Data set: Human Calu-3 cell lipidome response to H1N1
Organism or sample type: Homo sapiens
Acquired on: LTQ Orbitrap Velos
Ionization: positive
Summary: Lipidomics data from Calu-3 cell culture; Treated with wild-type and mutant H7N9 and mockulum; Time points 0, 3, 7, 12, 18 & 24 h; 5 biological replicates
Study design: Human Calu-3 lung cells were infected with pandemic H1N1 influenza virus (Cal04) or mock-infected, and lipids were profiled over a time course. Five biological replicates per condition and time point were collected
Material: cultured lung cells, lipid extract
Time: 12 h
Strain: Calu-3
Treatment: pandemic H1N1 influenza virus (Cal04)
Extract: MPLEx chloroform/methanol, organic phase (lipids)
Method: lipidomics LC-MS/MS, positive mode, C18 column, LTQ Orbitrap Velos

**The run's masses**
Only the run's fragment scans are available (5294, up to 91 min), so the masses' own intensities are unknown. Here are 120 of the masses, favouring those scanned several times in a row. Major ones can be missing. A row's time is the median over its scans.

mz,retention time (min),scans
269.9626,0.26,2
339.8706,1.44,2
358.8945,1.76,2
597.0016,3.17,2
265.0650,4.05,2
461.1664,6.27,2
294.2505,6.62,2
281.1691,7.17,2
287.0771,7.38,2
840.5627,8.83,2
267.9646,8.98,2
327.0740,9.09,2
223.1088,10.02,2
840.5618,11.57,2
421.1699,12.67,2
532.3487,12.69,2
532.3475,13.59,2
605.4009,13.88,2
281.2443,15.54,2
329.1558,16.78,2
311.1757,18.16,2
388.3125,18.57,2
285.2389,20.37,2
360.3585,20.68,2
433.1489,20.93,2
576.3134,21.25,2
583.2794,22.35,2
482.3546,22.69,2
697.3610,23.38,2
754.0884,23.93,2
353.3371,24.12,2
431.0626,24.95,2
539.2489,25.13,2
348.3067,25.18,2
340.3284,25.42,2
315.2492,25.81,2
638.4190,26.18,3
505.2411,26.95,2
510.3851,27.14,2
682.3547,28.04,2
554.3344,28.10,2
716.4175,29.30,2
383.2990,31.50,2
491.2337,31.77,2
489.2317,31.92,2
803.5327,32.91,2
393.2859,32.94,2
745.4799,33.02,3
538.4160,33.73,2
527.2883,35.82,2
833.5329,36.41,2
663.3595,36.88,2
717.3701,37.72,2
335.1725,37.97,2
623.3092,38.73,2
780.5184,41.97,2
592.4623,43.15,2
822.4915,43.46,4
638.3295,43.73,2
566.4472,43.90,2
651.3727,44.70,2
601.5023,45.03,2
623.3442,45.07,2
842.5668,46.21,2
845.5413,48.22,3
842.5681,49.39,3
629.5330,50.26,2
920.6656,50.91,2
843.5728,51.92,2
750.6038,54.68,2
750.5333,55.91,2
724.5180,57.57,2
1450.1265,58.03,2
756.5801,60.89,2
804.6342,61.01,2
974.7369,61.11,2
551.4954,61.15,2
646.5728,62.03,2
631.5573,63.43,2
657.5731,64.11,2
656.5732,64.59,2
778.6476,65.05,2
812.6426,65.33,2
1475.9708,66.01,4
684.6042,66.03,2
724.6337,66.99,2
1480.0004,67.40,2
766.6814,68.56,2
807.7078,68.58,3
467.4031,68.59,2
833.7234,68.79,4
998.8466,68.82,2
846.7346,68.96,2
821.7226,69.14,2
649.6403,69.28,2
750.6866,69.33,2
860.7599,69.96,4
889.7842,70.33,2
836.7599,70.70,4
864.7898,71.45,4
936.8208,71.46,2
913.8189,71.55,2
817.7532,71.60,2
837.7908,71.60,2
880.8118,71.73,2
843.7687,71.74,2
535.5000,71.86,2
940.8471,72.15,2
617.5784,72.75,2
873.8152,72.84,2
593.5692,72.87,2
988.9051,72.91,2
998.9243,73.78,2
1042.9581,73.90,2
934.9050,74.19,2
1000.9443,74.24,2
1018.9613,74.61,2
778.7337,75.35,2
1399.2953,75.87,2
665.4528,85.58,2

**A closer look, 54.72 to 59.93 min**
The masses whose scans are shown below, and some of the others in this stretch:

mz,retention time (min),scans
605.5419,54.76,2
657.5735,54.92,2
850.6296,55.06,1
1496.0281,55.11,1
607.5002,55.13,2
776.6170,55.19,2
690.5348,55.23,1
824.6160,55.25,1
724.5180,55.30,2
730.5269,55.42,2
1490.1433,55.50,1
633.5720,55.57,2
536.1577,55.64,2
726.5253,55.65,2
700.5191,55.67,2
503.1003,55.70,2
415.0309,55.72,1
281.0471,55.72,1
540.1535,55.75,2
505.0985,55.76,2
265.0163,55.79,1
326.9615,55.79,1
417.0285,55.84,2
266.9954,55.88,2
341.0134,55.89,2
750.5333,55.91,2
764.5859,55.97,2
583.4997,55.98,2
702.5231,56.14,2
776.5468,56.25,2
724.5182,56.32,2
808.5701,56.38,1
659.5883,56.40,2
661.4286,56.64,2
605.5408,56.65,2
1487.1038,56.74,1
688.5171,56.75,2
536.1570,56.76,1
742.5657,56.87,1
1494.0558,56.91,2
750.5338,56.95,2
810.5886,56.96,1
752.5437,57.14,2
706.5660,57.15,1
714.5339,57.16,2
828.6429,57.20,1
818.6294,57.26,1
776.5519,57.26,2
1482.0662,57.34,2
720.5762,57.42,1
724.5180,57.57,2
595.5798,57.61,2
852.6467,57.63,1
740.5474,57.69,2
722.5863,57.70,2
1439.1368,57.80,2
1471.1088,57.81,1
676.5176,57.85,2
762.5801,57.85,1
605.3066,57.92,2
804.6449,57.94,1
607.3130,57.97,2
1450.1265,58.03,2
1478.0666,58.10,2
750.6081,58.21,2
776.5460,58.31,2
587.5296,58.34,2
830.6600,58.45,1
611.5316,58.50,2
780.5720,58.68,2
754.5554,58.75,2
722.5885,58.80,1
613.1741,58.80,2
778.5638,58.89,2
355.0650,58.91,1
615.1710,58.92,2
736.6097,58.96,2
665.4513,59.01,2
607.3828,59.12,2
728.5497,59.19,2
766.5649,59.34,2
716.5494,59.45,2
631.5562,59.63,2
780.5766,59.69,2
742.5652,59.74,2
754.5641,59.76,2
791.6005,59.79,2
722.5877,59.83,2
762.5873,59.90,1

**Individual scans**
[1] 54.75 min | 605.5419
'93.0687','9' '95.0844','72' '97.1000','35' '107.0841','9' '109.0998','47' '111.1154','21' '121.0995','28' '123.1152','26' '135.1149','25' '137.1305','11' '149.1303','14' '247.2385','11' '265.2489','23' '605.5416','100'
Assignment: Best ion formula, uncertain: C39H71O4+. The selected precursor is its M+2 isotope peak.

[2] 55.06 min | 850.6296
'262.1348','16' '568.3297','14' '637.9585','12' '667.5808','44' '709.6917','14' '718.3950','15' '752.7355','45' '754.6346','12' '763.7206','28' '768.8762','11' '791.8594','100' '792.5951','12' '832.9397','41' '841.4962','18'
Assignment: Best ion formula, uncertain: C49H89NO8P+. This scan alone may not settle the call. Some main peaks are unassigned, so the spectrum may be mixed.

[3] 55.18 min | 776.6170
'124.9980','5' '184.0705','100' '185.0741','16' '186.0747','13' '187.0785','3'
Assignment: Best ion formula, uncertain: C43H87NO8P+. This scan alone may not settle the call.

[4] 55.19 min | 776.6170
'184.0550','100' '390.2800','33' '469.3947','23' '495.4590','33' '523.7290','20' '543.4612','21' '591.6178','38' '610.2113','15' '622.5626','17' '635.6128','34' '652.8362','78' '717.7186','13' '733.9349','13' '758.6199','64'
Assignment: The ion is C43H87NO8P+. This scan alone may not settle the call.

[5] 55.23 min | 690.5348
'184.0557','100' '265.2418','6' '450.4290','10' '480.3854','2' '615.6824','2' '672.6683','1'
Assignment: Best ion formula, uncertain: C38H75NO7P+. The selected precursor is its M+2 isotope peak.

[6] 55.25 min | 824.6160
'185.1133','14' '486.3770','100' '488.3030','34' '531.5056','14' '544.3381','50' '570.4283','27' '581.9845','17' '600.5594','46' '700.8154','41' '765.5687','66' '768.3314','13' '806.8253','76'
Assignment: Best ion formula, uncertain: C47H87NO8P+.

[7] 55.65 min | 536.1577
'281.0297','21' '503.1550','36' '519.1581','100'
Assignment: Reads as siloxane background ion. This scan alone may not settle the call.

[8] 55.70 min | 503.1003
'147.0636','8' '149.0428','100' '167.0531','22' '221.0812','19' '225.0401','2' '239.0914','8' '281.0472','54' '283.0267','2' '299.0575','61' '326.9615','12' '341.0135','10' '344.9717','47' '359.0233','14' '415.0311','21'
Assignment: Reads as siloxane background ion.

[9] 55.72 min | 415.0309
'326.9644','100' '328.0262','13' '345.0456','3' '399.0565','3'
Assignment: Reads as inorganic or metal-containing ion. This scan alone may not settle the call.

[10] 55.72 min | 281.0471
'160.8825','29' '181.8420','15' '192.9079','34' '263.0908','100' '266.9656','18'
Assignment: Reads as inorganic or metal-containing ion.

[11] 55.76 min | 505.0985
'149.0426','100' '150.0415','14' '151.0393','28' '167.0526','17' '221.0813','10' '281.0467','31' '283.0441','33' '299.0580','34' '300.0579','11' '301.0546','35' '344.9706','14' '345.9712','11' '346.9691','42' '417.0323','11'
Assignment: Reads as siloxane background ion.

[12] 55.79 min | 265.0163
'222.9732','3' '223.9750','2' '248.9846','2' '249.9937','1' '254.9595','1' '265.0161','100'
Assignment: Reads as inorganic or metal-containing ion.

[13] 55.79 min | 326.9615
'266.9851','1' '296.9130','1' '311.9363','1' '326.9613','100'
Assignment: Reads as inorganic or metal-containing ion. This scan alone may not settle the call.

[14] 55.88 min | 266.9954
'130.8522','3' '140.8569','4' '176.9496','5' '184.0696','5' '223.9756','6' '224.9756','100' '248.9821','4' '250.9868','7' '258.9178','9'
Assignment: Reads as inorganic or metal-containing ion.

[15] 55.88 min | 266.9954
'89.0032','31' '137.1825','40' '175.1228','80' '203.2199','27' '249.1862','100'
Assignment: Reads as inorganic or metal-containing ion. This scan alone may not settle the call.

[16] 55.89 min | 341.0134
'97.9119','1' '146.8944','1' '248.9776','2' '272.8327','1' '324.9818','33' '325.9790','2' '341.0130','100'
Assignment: Reads as inorganic or metal-containing ion.

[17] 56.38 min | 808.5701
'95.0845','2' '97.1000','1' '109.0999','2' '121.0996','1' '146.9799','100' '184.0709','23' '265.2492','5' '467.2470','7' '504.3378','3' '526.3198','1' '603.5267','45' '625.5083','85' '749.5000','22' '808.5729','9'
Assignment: Best ion formula, uncertain: C42H83NO11P+. The call may need more than this one scan.
Possible structures for C42H82NO11P [M+H]+ (probability):
  0.18 CCCCCCCCCCCCCCCC(=O)OCC(COP(=O)([O-])OCC[N+](C)(C)C)OC(=O)CCCCCCCC1OOC(CCCCCCCC)O1
  0.82 something else
Peak formulas, by exact mass:
  146.9799: C3HNO6+•
  749.5000: C39H74O11P+ loss of C3H9N
  808.5729: precursor

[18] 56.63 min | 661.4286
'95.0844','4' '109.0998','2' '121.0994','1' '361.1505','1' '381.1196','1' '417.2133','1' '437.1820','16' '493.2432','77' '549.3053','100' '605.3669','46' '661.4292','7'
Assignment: Mass differences fit C4H8 to 605.3669. Candidate ion formulas, none certain: C38H61O9+, score 0.16. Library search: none.

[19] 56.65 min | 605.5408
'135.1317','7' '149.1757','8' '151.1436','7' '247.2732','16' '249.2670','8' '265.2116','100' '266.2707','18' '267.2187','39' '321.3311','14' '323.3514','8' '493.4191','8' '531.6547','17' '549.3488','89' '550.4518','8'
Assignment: Best ion formula, uncertain: C39H71O4+. The selected precursor is its M+2 isotope peak.

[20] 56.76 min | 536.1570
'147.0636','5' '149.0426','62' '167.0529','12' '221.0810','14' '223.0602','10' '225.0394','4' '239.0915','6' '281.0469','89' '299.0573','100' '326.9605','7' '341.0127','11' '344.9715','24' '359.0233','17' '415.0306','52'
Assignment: Reads as siloxane background ion.

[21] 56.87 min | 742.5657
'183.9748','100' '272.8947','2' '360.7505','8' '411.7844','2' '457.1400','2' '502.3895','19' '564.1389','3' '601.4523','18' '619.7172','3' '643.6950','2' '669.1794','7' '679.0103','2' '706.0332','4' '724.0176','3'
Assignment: Best ion formula, uncertain: C42H79NO7P+. The selected precursor is its M+2 isotope peak.

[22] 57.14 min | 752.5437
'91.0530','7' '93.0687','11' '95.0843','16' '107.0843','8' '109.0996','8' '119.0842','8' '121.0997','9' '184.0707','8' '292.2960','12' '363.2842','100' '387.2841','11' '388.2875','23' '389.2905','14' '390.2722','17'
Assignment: Best ion formula, uncertain: C39H79NO10P+. The call may need more than this one scan.

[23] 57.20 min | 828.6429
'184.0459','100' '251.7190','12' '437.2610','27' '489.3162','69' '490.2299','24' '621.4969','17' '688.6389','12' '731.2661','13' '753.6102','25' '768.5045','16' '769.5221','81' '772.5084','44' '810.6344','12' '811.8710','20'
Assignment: Mass differences fit H2O to 810.6344, C2H5NO2 to 753.6102. No formula scored well. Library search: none.

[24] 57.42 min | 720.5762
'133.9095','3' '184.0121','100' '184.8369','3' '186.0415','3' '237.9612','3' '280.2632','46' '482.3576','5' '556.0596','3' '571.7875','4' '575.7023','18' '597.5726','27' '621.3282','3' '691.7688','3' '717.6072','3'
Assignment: Best ion formula, uncertain: C43H78NO7+. This scan alone may not settle the call.

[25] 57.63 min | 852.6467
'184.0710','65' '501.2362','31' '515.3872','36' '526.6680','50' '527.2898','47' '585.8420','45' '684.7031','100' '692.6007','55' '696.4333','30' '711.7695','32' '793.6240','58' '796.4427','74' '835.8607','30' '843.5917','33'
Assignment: Ion C49H91NO8P+, likely [M+H]+ of C49H90NO8P; structure open.

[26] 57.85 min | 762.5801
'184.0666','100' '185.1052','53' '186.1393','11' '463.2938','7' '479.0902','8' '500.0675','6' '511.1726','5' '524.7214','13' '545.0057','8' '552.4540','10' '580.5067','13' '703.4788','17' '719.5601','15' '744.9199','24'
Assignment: Best ion formula, uncertain: C45H81NO6P+. Another ion of the same compound would help confirm this.

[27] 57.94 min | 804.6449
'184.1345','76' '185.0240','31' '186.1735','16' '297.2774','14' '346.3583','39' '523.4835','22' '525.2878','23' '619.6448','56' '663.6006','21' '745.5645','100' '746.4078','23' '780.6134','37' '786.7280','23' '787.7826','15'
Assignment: Best ion formula, uncertain: C45H91NO8P+. This scan alone may not settle the call.

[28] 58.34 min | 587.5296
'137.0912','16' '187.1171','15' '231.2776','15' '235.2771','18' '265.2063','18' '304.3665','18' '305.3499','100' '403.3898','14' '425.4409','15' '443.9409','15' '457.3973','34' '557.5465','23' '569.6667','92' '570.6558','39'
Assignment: No formula scored well. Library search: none.

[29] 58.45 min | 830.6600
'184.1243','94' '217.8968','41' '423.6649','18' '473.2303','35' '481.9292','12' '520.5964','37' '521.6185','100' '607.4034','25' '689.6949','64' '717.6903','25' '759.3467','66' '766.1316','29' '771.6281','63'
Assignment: Best ion formula, uncertain: C47H93NO8P+. This scan alone may not settle the call.

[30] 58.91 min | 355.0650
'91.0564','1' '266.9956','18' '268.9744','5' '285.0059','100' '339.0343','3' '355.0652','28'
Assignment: Reads as siloxane background ion.

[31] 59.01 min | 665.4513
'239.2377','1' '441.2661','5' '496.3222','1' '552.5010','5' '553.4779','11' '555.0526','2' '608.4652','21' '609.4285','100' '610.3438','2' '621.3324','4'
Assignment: Best ion formula, uncertain: C42H64O4P+. The selected precursor is its M+2 isotope peak.

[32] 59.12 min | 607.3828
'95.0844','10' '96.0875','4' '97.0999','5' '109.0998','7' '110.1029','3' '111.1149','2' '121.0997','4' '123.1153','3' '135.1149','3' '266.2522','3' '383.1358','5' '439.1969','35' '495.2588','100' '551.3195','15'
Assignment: Mass differences fit C4H8 to 551.3195. Candidate ion formulas, none certain: C34H55O9+, score 0.33. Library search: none.

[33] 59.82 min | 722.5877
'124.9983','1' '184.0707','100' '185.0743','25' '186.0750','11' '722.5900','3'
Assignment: Best ion formula, uncertain: C40H83NO7P+. The selected precursor is its M+2 isotope peak.

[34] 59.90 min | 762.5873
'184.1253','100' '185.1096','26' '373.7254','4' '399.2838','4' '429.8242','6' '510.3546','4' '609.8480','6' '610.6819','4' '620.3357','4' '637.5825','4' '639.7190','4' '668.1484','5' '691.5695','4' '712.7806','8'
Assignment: Best ion formula, uncertain: C45H80NO8+. This scan alone may not settle the call.
Peak formulas, by exact mass:
  184.1253: C14H16+•

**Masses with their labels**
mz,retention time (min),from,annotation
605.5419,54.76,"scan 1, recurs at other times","perhaps an isotope peak of C39H71O4+ (perhaps background, or a peak's tail)"
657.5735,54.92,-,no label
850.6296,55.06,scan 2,tentatively C49H89NO8P+ (the spectrum may be mixed)
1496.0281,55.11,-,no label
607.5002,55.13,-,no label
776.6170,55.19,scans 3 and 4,tentatively C43H87NO8P+
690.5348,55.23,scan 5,perhaps an isotope peak of C38H75NO7P+
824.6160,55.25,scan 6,tentatively C47H87NO8P+
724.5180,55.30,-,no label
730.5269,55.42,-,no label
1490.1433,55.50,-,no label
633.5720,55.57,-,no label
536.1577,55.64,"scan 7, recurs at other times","probably a siloxane background ion (perhaps background, or a peak's tail)"
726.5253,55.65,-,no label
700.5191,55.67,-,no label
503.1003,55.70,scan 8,probably a siloxane background ion
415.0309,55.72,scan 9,probably an inorganic or metal-containing ion
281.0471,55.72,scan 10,probably an inorganic or metal-containing ion
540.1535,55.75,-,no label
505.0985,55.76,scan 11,probably a siloxane background ion
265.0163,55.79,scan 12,probably an inorganic or metal-containing ion
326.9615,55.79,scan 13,probably an inorganic or metal-containing ion
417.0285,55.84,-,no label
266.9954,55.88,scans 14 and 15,probably an inorganic or metal-containing ion
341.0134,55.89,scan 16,probably an inorganic or metal-containing ion
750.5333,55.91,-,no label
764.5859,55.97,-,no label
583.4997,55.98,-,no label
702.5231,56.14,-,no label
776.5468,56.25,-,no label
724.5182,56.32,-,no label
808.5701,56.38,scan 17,tentatively C42H83NO11P+
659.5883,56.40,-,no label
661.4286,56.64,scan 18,no label
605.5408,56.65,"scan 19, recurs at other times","perhaps an isotope peak of C39H71O4+ (perhaps background, or a peak's tail)"
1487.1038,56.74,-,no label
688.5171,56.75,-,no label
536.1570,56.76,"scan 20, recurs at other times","probably a siloxane background ion (perhaps background, or a peak's tail)"
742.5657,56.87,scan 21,perhaps an isotope peak of C42H79NO7P+
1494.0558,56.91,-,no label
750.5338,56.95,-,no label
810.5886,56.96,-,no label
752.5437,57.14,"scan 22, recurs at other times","tentatively C39H79NO10P+ (perhaps background, or a peak's tail)"
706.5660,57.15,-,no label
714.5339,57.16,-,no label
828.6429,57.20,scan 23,no label
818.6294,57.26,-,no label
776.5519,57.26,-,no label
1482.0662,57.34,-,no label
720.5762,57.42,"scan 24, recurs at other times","tentatively C43H78NO7+ (perhaps background, or a peak's tail)"
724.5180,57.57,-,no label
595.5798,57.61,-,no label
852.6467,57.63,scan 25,probably C49H90NO8P [M+H]+
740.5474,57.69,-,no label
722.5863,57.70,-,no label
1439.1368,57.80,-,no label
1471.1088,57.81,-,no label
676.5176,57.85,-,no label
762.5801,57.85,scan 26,tentatively C45H81NO6P+
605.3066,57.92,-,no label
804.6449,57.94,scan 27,tentatively C45H91NO8P+
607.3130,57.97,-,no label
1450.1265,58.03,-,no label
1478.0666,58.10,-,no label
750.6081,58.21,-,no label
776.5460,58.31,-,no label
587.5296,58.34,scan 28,no label
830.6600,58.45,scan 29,tentatively C47H93NO8P+
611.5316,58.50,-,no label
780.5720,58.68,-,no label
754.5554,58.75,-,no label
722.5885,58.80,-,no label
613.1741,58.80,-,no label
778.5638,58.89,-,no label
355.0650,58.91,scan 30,probably a siloxane background ion
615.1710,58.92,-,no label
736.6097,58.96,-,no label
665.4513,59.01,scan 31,perhaps an isotope peak of C42H64O4P+
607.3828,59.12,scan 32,no label
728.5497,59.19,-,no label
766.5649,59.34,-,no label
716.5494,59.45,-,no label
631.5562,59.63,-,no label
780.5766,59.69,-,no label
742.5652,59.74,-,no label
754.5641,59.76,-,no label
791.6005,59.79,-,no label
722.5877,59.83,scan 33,perhaps an isotope peak of C40H83NO7P+
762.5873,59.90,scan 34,tentatively C45H80NO8+